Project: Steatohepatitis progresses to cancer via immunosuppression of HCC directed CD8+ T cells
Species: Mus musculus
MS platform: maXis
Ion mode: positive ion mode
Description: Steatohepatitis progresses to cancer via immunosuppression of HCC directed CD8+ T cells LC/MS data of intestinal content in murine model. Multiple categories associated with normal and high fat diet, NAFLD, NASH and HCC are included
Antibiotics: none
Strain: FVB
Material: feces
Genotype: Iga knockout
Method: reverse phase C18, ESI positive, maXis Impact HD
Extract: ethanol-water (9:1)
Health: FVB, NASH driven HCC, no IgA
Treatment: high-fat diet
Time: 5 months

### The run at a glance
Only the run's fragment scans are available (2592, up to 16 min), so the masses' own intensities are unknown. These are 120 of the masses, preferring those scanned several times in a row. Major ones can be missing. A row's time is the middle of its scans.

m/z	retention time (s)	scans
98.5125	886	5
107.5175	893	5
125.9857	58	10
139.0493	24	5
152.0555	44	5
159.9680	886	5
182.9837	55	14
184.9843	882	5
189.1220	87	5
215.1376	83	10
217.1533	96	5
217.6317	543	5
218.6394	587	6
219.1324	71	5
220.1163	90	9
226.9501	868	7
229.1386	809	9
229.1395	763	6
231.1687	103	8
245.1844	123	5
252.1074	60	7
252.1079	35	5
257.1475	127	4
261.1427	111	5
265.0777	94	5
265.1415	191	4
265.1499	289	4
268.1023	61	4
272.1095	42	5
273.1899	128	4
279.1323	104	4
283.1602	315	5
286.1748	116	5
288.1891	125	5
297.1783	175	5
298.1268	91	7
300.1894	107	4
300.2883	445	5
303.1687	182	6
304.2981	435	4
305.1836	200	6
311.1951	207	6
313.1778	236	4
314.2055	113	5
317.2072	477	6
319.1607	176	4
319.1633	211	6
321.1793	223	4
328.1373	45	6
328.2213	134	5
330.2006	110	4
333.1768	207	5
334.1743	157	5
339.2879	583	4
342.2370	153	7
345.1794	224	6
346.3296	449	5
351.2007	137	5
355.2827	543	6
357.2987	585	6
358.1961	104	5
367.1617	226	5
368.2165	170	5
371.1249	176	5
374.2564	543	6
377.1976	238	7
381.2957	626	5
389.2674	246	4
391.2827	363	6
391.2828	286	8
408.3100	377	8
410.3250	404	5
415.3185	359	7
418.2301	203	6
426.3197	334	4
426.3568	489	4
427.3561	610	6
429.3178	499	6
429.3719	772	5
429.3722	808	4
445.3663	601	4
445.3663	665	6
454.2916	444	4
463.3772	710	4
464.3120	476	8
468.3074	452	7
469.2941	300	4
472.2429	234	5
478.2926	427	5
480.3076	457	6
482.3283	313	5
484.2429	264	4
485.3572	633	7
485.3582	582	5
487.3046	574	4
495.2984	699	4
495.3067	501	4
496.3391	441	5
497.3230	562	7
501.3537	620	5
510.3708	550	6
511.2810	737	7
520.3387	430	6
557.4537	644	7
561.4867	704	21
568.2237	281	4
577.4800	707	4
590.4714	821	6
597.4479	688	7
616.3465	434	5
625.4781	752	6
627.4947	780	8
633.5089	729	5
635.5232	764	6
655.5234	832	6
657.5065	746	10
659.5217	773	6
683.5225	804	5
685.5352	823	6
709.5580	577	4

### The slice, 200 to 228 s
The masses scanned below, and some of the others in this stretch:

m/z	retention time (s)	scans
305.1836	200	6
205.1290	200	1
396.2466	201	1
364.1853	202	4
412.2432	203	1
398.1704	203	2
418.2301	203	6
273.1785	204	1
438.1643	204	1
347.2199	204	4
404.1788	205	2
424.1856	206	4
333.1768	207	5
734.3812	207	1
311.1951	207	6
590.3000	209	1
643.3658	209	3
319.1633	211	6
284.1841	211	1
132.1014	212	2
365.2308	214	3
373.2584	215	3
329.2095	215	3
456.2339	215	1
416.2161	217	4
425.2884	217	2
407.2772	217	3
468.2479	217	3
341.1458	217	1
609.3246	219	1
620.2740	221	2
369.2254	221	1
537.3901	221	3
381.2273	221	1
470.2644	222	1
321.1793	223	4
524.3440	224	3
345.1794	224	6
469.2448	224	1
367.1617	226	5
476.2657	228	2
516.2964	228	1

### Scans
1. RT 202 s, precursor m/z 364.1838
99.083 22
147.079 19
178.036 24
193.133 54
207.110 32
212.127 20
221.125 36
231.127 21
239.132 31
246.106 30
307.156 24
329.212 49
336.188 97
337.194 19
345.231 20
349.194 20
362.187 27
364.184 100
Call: The ion is C18H26N3O5+. A better scan would help confirm this. Confidence 0.90.
Annotated peaks:
- 193.133 = C11H17N2O+
- 207.110 = C11H15N2O2+
- 212.127 = C11H18NO3+
- 246.106 = C9H16N3O5+
- 307.156 = C17H23O5+ loss of CH3N3
- 336.188 = C17H26N3O4+ loss of CO
- 364.184 = C18H26N3O5+ precursor

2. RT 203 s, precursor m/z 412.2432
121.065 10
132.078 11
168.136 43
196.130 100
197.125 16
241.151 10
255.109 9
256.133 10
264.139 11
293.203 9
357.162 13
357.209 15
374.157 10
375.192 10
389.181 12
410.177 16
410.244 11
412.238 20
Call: Tentative composition C20H34N3O6+. A better scan would help confirm this. Confidence 0.75.
Annotated peaks:
- 121.065 = C8H9O+
- 168.136 = C10H18NO+
- 197.125 = C10H17N2O2+
- 264.139 = C18H18NO+
- 293.203 = C13H29N2O5+
- 412.238 = C20H34N3O6+ precursor

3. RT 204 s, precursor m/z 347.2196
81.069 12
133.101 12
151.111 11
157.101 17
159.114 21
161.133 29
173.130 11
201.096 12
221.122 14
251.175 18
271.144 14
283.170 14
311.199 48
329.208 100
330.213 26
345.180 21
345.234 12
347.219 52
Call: Tentative composition C21H31O4+. Confidence 0.68.
Annotated peaks:
- 81.069 = C6H9+
- 133.101 = C10H13+
- 151.111 = C10H15O+
- 157.101 = C12H13+
- 161.133 = C12H17+
- 173.130 = C13H17+
- 283.170 = C19H23O2+
- 311.199 = C21H27O2+ loss of 2 H2O
- 329.208 = C21H29O3+ loss of H2O
- 347.219 = C21H31O4+ precursor

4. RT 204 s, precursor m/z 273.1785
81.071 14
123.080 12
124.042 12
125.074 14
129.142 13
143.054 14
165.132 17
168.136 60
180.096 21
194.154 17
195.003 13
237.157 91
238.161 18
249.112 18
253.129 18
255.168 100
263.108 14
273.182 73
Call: Tentative composition C13H25N2O4+. A better scan would help confirm this. Confidence 0.69.
Annotated peaks:
- 81.071 = C6H9+
- 123.080 = C8H11O+
- 168.136 = C10H18NO+
- 194.154 = C12H20NO+ loss of CH5NO3
- 237.157 = C13H21N2O2+ loss of 2 H2O
- 255.168 = C13H23N2O3+ loss of H2O
- 273.182 = C13H25N2O4+ precursor

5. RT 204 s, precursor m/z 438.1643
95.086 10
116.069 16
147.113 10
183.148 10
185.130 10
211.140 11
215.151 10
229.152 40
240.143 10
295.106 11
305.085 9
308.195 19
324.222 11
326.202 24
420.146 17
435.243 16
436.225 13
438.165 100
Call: Fragments with one fitting formula: 116.069 C5H10NO2+, 95.086 C7H11+. Formula: undetermined. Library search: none.

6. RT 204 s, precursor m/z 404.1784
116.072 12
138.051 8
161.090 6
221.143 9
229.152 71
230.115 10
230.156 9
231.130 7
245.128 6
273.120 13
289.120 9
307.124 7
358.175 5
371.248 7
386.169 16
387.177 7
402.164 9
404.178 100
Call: Mass differences fit H2O to 386.169. Fragments with one fitting formula: 161.090 C6H13N2O3+. Formula: undetermined. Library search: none.

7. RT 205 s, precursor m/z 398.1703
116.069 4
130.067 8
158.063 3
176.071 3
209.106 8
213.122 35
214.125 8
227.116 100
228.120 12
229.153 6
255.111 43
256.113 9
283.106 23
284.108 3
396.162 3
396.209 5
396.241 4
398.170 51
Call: Likely formula C21H23N3O5 ([M+H]+, ion C21H24N3O5+). Confidence 0.83.
Chance of each structure for C21H23N3O5 [M+H]+:
- O=C(Cc1c[nH]c2ccccc12)C(=O)N1CCCC1C(=O)N1CCCC1C(=O)O (in silico) (0.21)
- something else (0.79)
Annotated peaks:
- 116.069 = C5H10NO2+
- 209.106 = C14H13N2+
- 213.122 = C10H17N2O3+
- 227.116 = C14H15N2O+
- 255.111 = C15H15N2O2+
- 283.106 = C16H15N2O3+
- 398.170 = C21H24N3O5+ precursor

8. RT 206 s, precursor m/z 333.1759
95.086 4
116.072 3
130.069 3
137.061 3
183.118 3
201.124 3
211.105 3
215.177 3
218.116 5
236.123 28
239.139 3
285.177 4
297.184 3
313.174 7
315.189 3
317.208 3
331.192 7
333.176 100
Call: Tentative composition C16H26N2NaO4+. A better scan would help confirm this. Confidence 0.84.
Annotated peaks:
- 95.086 = C7H11+
- 137.061 = C8H9O2+
- 236.123 = C11H19NNaO3+ loss of C5H7NO
- 333.176 = C16H26N2NaO4+ precursor

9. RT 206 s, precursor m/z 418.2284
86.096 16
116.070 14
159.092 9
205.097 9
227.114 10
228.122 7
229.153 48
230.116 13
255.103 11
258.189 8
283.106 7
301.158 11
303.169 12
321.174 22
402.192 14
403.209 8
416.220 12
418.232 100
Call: Tentative composition C20H33N3NaO5+. This ion alone may not settle the call. Confidence 0.50.
Annotated peaks:
- 86.096 = C5H12N+
- 116.070 = C5H10NO2+
- 159.092 = C10H11N2+
- 227.114 = C12H16N2NaO+
- 228.122 = C11H18NO4+
- 321.174 = C15H26N2NaO4+ loss of C5H7NO
- 418.232 = C20H33N3NaO5+ precursor

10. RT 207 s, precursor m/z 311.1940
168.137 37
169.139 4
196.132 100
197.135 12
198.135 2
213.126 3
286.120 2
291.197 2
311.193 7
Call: Likely formula C16H26N2O4 ([M+H]+, ion C16H27N2O4+). Confidence 0.80.
Chance of each structure for C16H26N2O4 [M+H]+:
- CC(C)(C)CC(=O)N1CCCC1C(=O)N1CCC(C(=O)O)C1 (0.13)
- CCCCCC(=O)N1CCCC1C(=O)N1CCCC1C(=O)O (in silico) (0.06)
- something else (0.81)
Annotated peaks:
- 168.137 = C10H18NO+
- 196.132 = C11H18NO2+
- 311.193 = C16H27N2O4+ precursor

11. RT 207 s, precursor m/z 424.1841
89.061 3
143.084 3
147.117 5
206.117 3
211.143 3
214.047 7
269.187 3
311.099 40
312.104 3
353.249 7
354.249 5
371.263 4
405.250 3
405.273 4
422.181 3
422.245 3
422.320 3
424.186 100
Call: Tentative composition C21H27N3NaO5+. This ion alone may not settle the call. Confidence 0.70.
Annotated peaks:
- 147.117 = C11H15+
- 206.117 = C12H16NO2+
- 424.186 = C21H27N3NaO5+ precursor

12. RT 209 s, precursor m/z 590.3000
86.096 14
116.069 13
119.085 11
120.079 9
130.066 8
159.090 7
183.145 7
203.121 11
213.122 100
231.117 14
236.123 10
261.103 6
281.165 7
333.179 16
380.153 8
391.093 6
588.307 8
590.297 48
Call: Likely formula C29H43N5O6S ([M+H]+, ion C29H44N5O6S+). A better scan would help confirm this. Confidence 0.81.
Chance of each structure for C29H43N5O6S [M+H]+:
- CSCCC(NC(=O)C(N)C(C)C)C(=O)NC(Cc1ccccc1)C(=O)N1CCCC1C(=O)N1CCCC1C(=O)O (in silico) (0.16)
- something else (0.84)
Annotated peaks:
- 86.096 = C5H12N+
- 116.069 = C5H10NO2+
- 119.085 = C9H11+
- 120.079 = C8H10N+
- 130.066 = C6H12NS+
- 159.090 = C10H11N2+
- 203.121 = C9H19N2OS+
- 213.122 = C10H17N2O3+
- 391.093 = C18H19N2O6S+
- 590.297 = C29H44N5O6S+ precursor

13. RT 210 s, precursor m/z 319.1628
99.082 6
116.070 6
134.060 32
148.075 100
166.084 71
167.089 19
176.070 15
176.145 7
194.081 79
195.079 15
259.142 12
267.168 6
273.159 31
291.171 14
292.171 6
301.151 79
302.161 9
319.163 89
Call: Likely formula C17H22N2O4 ([M+H]+, ion C17H23N2O4+). Confidence 0.93.
Annotated peaks:
- 116.070 = C5H10NO2+
- 134.060 = C8H8NO+
- 148.075 = C9H10NO+
- 166.084 = C9H12NO2+
- 176.070 = C10H10NO2+
- 176.145 = C12H18N+
- 194.081 = C10H12NO3+
- 195.079 = C14H11O+
- 259.142 = C15H19N2O2+ loss of C2H4O2
- 273.159 = C16H21N2O2+ loss of CH2O2
- 291.171 = C16H23N2O3+ loss of CO
- 301.151 = C17H21N2O3+ loss of H2O
- 319.163 = C17H23N2O4+ precursor

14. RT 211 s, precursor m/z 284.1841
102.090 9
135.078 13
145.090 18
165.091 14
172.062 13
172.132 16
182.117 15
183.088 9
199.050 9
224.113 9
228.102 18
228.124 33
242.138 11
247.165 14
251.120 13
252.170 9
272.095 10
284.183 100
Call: Tentative composition C15H26NO4+. A better scan would help confirm this.

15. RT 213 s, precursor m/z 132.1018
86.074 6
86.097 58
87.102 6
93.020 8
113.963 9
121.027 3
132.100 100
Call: Tentatively Leucine, CC(C)CC(N)C(=O)O or a related isomer (C6H13NO2, [M+H]+). Confidence 0.60.
Annotated peaks:
- 86.097 = C5H12N+ loss of CH2O2
- 132.100 = C6H14NO2+ precursor

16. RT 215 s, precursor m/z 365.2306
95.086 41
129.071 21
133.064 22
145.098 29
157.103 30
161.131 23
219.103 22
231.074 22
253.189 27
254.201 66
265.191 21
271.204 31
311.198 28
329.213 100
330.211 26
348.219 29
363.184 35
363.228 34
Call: Tentative composition C21H33O5+.

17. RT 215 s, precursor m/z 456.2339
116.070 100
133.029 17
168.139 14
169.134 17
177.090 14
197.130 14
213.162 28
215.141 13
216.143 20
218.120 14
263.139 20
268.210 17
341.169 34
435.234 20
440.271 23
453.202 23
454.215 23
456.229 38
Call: Fragments with one fitting formula: 169.134 C9H17N2O+, 116.070 C5H10NO2+. Formula: undetermined. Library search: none.

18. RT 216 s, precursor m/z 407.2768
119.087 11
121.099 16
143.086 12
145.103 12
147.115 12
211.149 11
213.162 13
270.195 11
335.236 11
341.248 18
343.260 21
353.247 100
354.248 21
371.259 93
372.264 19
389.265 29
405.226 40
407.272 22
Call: Likely formula C24H38O5 ([M+H]+, ion C24H39O5+). Confidence 0.84.
Annotated peaks:
- 143.086 = C11H11+
- 147.115 = C11H15+
- 211.149 = C16H19+
- 213.162 = C16H21+
- 335.236 = C24H31O+
- 341.248 = C23H33O2+
- 343.260 = C23H35O2+ loss of CH2O2 + H2O
- 353.247 = C24H33O2+ loss of 3 H2O
- 371.259 = C24H35O3+ loss of 2 H2O
- 389.265 = C24H37O4+ loss of H2O

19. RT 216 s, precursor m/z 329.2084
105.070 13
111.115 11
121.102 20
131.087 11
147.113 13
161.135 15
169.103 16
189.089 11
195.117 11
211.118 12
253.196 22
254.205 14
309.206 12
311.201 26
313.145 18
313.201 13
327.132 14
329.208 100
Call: Tentative composition C21H29O3+. A better scan would help confirm this.

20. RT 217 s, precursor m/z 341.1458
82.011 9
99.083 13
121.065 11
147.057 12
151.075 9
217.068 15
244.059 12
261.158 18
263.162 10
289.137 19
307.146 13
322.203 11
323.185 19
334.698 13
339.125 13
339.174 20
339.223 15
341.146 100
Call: Tentative composition C17H22N2NaO4+. This ion alone may not settle the call.

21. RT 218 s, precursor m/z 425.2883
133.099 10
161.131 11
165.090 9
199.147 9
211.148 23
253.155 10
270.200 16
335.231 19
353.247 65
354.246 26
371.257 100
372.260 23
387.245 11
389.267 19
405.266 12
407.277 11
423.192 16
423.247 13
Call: Likely formula C24H40O6 ([M+H]+, ion C24H41O6+). Confidence 0.81.
Annotated peaks:
- 161.131 = C12H17+
- 165.090 = C10H13O2+
- 199.147 = C15H19+
- 211.148 = C16H19+
- 353.247 = C24H33O2+
- 371.257 = C24H35O3+ loss of 3 H2O
- 389.267 = C24H37O4+ loss of 2 H2O
- 407.277 = C24H39O5+ loss of H2O

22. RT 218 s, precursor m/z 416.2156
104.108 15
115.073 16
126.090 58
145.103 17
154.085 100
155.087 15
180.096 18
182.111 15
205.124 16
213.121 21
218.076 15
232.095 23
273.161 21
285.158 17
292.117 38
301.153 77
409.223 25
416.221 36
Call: Likely formula C22H29N3O5 ([M+H]+, ion C22H30N3O5+). A better scan would help confirm this. Confidence 0.89.
Chance of each structure for C22H29N3O5 [M+H]+:
- CCC(=O)N1CCCC1C(=O)NC(Cc1ccccc1)C(=O)N1CCCC1C(=O)O (in silico) (0.10)
- something else (0.90)
Annotated peaks:
- 126.090 = C7H12NO+
- 154.085 = C8H12NO2+
- 180.096 = C5H14N3O4+
- 182.111 = C5H16N3O4+
- 213.121 = C10H17N2O3+
- 218.076 = C7H12N3O5+
- 232.095 = C13H14NO3+
- 285.158 = C17H21N2O2+
- 292.117 = C15H18NO5+
- 301.153 = C17H21N2O3+
- 416.221 = C22H30N3O5+ precursor

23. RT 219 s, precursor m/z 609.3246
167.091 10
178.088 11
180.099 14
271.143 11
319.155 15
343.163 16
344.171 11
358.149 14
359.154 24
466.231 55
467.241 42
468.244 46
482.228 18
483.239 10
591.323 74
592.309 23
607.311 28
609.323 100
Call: Likely formula C33H44N4O7 ([M+H]+, ion C33H45N4O7+). A better scan would help confirm this. Confidence 0.83.
Annotated peaks:
- 271.143 = C16H19N2O2+
- 359.154 = C14H23N4O7+
- 467.241 = C28H35O6+
- 468.244 = C26H34N3O5+
- 483.239 = C28H35O7+
- 609.323 = C33H45N4O7+ precursor

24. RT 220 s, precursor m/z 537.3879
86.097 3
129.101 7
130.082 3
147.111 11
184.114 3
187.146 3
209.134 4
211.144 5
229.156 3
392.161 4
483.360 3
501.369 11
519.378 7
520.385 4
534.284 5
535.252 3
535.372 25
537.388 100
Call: Tentative composition C30H53N2O6+. Confidence 0.88.
Chance of each structure for C30H52N2O6 [M+H]+:
- Lys-CA, CC(CCC(=O)NC(CCCCN)C(=O)O)C1CCC2C3C(O)CC4CC(O)CCC4(C)C3CC(O)C12C (0.04)
- Lys-bMCA, CC(CCC(=O)NC(CCCCN)C(=O)O)C1CCC2C3C(O)C(O)C4CC(O)CCC4(C)C3CCC12C (in silico) (0.04)
- CC(CCC(=O)NC(CCCCN)C(=O)O)C1CCC2C3C(O)CC4C(O)C(O)CCC4(C)C3CCC12C (in silico) (0.03)
- CC(CCC(=O)NCCCCC(N)C(=O)O)C1CCC2C3C(O)C(O)C4CC(O)CCC4(C)C3CCC12C (in silico) (0.03)
- something else (0.86)
Annotated peaks:
- 86.097 = C5H12N+
- 129.101 = C6H13N2O+
- 147.111 = C6H15N2O2+
- 187.146 = C14H19+
- 211.144 = C11H19N2O2+
- 483.360 = C30H47N2O3+ loss of 3 H2O
- 501.369 = C30H49N2O4+ loss of 2 H2O
- 519.378 = C30H51N2O5+ loss of H2O
- 537.388 = C30H53N2O6+ precursor

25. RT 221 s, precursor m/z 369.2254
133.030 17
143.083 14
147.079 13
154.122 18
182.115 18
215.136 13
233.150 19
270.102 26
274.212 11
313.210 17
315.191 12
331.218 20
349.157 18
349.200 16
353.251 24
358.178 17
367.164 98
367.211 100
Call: Mass differences fit 3 H2O to 315.191. Formula: undetermined. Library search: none.

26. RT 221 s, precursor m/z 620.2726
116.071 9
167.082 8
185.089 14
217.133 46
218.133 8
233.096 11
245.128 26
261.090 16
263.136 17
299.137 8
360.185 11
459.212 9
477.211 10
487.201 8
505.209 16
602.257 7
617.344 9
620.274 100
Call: Likely formula C29H41N5O8S ([M+H]+, ion C29H42N5O8S+). A better scan would help confirm this. Confidence 0.89.
Chance of each structure for C29H41N5O8S [M+H]+:
- CSCCC(NC(=O)C(N)CCC(=O)O)C(=O)N1CCCC1C(=O)NC(Cc1ccccc1)C(=O)N1CCCC1C(=O)O (in silico) (0.19)
- something else (0.81)
Annotated peaks:
- 116.071 = C5H10NO2+
- 167.082 = C8H11N2O2+
- 217.133 = C13H17N2O+
- 602.257 = C29H40N5O7S+ loss of H2O
- 620.274 = C29H42N5O8S+ precursor

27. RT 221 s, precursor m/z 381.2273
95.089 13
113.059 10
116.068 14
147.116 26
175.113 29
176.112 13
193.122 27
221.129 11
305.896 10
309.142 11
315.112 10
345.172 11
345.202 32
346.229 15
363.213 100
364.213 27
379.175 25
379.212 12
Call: Tentative composition C21H33O6+. A better scan would help confirm this. Confidence 0.81.
Annotated peaks:
- 113.059 = C6H9O2+
- 147.116 = C11H15+
- 175.113 = C12H15O+
- 193.122 = C12H17O2+
- 345.202 = C21H29O4+ loss of 2 H2O
- 363.213 = C21H31O5+ loss of H2O

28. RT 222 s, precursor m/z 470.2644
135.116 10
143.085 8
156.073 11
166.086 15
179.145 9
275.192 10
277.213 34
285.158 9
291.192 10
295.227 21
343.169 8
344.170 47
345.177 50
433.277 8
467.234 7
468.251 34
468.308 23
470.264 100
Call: Fragments with one fitting formula: 143.085 C11H11+. Formula candidates: C26H36N3O5+ 0.13. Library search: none.

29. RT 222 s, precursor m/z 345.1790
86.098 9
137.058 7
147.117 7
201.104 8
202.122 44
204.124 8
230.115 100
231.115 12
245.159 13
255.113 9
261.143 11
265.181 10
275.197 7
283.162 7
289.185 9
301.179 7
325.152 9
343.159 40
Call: Likely formula C19H24N2O4 ([M+H]+, ion C19H25N2O4+). A better scan would help confirm this. Confidence 0.84.
Annotated peaks:
- 86.098 = C5H12N+
- 137.058 = C8H9O2+
- 147.117 = C11H15+
- 202.122 = C13H16NO+
- 230.115 = C14H16NO2+
- 231.115 = C18H15+
- 255.113 = C15H15N2O2+ loss of C4H10O2

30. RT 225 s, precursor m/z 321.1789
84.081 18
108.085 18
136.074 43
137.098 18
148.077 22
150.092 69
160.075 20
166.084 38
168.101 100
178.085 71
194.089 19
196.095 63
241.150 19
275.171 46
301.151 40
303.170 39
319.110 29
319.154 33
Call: Mass differences fit CH2O2 to 275.171. Formula candidates: C17H25N2O4+ 0.55. If right, neutral C17H24N2O4, [M+H]+. If C17H25N2O4+: fragments: 303.170 C17H23N2O3+, 196.095 C10H14NO3+, 178.085 C10H12NO2+, 168.101 C9H14NO2+, 166.084 C9H12NO2+, 160.075 C10H10NO+, 150.092 C9H12NO+, 148.077 C9H10NO+, 136.074 C8H10NO+, 84.081 C5H10N+. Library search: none.

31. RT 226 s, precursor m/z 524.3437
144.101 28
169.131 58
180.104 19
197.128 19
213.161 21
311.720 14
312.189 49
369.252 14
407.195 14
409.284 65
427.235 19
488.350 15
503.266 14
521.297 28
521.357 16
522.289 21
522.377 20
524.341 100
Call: Tentative composition C26H46N5O6+. A better scan would help confirm this. Confidence 0.68.
Chance of each structure for C26H45N5O6 [M+H]+:
- CC(C)CC(NC(=O)C(N)C(C)C)C(=O)N1CCCC1C(=O)NC(C(=O)N1CCCC1C(=O)O)C(C)C (0.19)
- CC(C)CC(NC(=O)C(NC(=O)C1CCCN1C(=O)C(N)C(C)C)C(C)C)C(=O)N1CCCC1C(=O)O (0.05)
- something else (0.76)
Annotated peaks:
- 144.101 = C7H14NO2+
- 197.128 = C10H17N2O2+
- 369.252 = C23H33N2O2+
- 524.341 = C26H46N5O6+ precursor

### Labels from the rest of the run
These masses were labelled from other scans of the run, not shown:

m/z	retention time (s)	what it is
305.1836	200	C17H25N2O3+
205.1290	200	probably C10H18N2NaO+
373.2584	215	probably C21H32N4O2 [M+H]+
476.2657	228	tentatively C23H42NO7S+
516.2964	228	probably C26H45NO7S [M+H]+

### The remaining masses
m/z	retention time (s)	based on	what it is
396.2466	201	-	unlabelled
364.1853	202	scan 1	probably C18H26N3O5+
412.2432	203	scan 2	tentatively C20H34N3O6+
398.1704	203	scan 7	probably C21H23N3O5 [M+H]+
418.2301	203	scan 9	tentatively C20H33N3NaO5+
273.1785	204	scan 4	tentatively C13H25N2O4+
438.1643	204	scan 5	unlabelled
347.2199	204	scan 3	tentatively C21H31O4+
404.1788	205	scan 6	unlabelled
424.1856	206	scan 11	tentatively C21H27N3NaO5+
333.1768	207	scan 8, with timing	probably [M+Na]+ of the molecule that gives 311.1951 (C16H26N2O4)
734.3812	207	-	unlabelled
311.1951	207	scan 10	probably C16H26N2O4 [M+H]+
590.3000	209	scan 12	probably C29H43N5O6S [M+H]+
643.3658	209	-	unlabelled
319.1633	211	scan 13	probably C17H22N2O4 [M+H]+
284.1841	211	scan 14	tentatively C15H26NO4+
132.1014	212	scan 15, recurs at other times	tentatively Leucine or an isomer, C6H13NO2 [M+H]+ (perhaps background, or a peak's tail)
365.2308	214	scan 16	tentatively C21H33O5+
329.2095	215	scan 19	tentatively C21H29O3+
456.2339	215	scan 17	unlabelled
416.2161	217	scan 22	probably C22H29N3O5 [M+H]+
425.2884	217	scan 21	probably C24H40O6 [M+H]+
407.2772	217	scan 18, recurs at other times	probably C24H38O5 [M+H]+ (perhaps background, or a peak's tail)
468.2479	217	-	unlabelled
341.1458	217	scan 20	tentatively C17H22N2NaO4+
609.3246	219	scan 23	probably C33H44N4O7 [M+H]+
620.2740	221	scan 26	probably C29H41N5O8S [M+H]+
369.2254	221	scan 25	unlabelled
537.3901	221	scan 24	tentatively C30H53N2O6+
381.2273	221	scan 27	tentatively C21H33O6+
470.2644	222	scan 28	unlabelled
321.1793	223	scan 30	unlabelled
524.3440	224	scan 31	tentatively C26H46N5O6+
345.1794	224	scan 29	probably C19H24N2O4 [M+H]+
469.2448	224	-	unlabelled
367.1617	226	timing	probably [M+Na]+ of the molecule that gives 345.1794 (C19H24N2O4)

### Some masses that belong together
- At 207 s, 2 masses probably come from one molecule, C16H26N2O4: 311.1951 [M+H]+ and 333.1768 [M+Na]+.
- At 224 s, 2 masses probably come from one molecule, C19H24N2O4: 345.1794 [M+H]+ and 367.1617 [M+Na]+.